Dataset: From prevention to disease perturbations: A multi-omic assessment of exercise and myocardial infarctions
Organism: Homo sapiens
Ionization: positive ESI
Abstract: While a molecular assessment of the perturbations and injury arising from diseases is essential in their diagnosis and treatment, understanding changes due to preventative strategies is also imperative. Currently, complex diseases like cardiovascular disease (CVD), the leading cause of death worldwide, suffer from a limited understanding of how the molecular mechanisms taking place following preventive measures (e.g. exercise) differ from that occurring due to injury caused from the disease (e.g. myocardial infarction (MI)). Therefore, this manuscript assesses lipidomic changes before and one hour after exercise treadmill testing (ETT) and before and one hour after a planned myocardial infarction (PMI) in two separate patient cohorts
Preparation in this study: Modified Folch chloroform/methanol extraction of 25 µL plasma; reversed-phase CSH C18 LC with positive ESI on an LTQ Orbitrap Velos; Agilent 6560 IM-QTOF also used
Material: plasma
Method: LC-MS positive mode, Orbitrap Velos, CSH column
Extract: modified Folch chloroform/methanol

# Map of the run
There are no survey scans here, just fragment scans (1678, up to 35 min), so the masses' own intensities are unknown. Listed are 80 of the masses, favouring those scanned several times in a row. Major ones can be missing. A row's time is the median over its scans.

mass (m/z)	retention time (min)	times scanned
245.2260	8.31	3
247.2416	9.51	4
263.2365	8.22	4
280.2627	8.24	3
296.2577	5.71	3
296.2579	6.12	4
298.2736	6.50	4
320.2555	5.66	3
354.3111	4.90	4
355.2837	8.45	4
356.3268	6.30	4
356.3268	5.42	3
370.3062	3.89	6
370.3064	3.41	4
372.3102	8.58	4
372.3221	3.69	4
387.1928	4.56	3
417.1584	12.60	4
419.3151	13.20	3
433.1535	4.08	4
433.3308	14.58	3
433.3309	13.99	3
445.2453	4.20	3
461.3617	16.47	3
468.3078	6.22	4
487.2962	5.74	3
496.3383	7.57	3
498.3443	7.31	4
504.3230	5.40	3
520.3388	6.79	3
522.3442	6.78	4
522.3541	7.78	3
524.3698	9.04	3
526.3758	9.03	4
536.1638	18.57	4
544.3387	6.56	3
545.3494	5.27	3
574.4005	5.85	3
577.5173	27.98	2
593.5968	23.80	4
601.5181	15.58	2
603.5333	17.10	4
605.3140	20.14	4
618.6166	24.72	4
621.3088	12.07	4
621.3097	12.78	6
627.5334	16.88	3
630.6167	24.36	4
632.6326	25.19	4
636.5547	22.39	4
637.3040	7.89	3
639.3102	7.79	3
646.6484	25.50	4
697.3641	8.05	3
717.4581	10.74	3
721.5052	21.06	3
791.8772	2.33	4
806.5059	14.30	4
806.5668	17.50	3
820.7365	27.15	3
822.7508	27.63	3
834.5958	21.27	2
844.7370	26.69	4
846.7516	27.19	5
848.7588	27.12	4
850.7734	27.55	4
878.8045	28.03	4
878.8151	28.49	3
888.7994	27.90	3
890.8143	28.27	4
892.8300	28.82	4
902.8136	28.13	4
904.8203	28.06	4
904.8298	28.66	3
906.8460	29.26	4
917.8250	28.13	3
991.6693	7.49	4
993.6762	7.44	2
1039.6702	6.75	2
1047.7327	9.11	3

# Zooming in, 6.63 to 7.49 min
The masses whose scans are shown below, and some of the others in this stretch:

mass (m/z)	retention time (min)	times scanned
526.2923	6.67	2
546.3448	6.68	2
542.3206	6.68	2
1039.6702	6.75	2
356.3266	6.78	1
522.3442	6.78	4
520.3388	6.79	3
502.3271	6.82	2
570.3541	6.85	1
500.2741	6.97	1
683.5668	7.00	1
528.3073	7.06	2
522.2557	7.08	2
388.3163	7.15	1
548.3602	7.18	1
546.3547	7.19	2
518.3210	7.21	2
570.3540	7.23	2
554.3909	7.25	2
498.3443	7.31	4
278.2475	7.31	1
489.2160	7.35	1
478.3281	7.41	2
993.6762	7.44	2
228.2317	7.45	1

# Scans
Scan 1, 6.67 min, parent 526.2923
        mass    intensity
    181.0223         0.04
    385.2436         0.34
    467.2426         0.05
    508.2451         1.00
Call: Ion formula C27H45NO7P+; adduct and structure open. This scan alone may not settle the call.

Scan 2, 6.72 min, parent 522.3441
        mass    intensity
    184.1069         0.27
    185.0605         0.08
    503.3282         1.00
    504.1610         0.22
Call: Tentative composition C26H51NO7P+. What was isolated is the M+2 isotope of that ion.

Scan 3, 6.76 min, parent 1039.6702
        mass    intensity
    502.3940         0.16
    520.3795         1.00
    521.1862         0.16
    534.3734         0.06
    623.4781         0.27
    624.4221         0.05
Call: Tentative composition C52H101N2O14P2+. This scan alone may not settle the call. Some main peaks are unassigned, so the spectrum may be mixed.

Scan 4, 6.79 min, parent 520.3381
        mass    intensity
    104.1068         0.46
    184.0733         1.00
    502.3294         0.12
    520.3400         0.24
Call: Fragments are those of a lysophosphatidylcholine. Mass fits LPC 18:2, C26H50NO7P, as [M+H]+.
Fragment ions: 104.1068 = C5H14NO+ | 184.0733 = C5H15NO4P+ | 502.3294 = C26H49NO6P+ (loss of H2O) | 520.3400 = C26H51NO7P+ precursor

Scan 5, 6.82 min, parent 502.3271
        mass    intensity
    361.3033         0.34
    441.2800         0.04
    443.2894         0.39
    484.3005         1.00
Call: Tentative composition C26H49NO6P+. This scan alone may not settle the call.

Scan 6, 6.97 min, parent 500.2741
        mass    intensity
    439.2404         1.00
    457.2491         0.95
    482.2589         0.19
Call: Ion formula C23H44NNaO7P+; adduct and structure open. This scan alone may not settle the call. Some main peaks are unassigned, so the spectrum may be mixed.

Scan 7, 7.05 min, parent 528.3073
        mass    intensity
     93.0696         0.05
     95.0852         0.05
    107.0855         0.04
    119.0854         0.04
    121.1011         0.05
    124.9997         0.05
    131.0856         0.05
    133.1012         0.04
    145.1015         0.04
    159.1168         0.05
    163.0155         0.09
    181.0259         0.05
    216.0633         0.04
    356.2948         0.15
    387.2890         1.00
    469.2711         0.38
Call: Level 3: LPE 22:5 | C27H46NO7P | [M+H]+. Double-bond position and branching are not determined.
Fragment ions: 93.0696 = C7H9+ | 95.0852 = C7H11+ | 107.0855 = C8H11+ | 119.0854 = C9H11+ | 121.1011 = C9H13+ | 131.0856 = C10H11+ | 133.1012 = C10H13+ | 145.1015 = C11H13+ | 159.1168 = C12H15+ | 163.0155 = C5H8O4P+ | 181.0259 = C5H10O5P+ | 216.0633 = C5H15NO6P+ | 356.2948 = C24H38NO+ | 387.2890 = C25H39O3+ | 469.2711 = C25H42O6P+ (loss of C2H5NO)

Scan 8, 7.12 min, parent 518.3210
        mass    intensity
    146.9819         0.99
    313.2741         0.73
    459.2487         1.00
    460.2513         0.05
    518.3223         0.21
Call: A weak lead: LPC 16:0, C24H50NO7P, [M+Na]+. Confidence 0.64.
Fragment ions: 146.9819 = C2H5NaO4P+ | 313.2741 = C19H37O3+ | 459.2487 = C21H41NaO7P+ (loss of C3H9N) | 518.3223 = C24H50NNaO7P+ precursor

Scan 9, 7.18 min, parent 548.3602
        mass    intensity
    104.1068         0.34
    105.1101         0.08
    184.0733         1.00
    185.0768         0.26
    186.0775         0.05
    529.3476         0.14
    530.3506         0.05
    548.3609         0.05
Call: A weak lead: LPC 20:3, C28H52NO7P, [M+H]+. What was isolated is the M+2 isotope of that ion. Confidence 0.52.

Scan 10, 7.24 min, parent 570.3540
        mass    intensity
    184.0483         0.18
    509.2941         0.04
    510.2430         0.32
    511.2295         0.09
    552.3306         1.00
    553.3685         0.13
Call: Ion formula C30H53NO7P+; adduct and structure open. This scan alone may not settle the call. Some main peaks are unassigned, so the spectrum may be mixed.

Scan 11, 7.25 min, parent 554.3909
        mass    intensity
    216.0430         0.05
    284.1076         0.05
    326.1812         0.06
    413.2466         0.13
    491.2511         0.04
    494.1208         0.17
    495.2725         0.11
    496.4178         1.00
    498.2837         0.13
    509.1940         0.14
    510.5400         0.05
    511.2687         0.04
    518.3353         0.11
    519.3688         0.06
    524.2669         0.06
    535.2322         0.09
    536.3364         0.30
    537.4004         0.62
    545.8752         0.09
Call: Tentative composition C26H57N3O7P+. This scan alone may not settle the call. Some main peaks are unassigned, so the spectrum may be mixed.

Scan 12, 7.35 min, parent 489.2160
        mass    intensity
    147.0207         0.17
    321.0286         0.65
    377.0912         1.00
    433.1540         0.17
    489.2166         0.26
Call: Mass differences fit C4H8 to 433.1540. Candidate ion formulas, none certain: C23H39O7P2+ 0.40; C28H35NaO4P+ 0.08.

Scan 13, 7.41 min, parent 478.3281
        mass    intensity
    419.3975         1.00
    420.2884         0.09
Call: Ion formula C24H49NO6P+; adduct and structure open. This scan alone may not settle the call.

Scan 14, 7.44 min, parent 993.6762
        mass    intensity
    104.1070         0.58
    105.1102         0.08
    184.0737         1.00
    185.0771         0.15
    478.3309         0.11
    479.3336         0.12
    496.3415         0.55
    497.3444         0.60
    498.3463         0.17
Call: Tentative composition C48H101N2O14P2+. What was isolated is the M+2 isotope of that ion. Confidence 0.85.

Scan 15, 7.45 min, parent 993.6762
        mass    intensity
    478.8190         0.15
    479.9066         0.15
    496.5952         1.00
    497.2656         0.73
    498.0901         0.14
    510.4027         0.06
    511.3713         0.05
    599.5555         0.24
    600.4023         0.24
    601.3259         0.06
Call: Ion formula C48H101N2O14P2+; adduct and structure open. What was isolated is the M+2 isotope of that ion.

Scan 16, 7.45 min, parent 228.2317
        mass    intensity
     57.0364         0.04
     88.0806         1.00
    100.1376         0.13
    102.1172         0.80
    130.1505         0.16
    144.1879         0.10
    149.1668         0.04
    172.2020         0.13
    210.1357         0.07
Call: Ion formula C14H30NO+; adduct and structure open. This scan alone may not settle the call.

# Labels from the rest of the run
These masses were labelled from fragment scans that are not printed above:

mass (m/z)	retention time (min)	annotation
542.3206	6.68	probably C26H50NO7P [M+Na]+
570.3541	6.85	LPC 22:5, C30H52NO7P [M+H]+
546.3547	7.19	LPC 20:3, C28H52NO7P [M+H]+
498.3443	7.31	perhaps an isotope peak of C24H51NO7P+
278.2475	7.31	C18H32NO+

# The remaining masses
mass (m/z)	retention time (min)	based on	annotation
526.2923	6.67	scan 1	probably C27H45NO7P+
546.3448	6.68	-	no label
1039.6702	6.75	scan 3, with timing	probably [2M+H]+ of the molecule that gives 520.3388 (LPC 18:2)
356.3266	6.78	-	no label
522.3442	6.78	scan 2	perhaps an isotope peak of C26H51NO7P+
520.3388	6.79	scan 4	LPC 18:2, C26H50NO7P [M+H]+
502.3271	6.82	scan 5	tentatively C26H49NO6P+
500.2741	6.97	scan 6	probably C23H44NNaO7P+ (the spectrum may be mixed)
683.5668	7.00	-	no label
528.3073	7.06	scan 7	LPE 22:5, C27H46NO7P [M+H]+
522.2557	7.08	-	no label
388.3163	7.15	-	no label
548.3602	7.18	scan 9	perhaps an isotope peak of C28H53NO7P+
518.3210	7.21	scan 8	tentatively LPC 16:0, C24H50NO7P [M+Na]+
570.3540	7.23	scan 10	probably C30H53NO7P+ (the spectrum may be mixed)
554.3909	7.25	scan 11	tentatively C26H57N3O7P+ (the spectrum may be mixed)
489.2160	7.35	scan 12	no label
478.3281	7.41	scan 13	probably C24H49NO6P+
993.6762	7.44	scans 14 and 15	perhaps an isotope peak of C48H101N2O14P2+
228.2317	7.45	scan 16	probably C14H30NO+

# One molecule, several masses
- At 6.79 min, 2 masses probably come from one molecule, LPC 18:2 (C26H50NO7P): 520.3388 [M+H]+ and 1039.6702 [2M+H]+.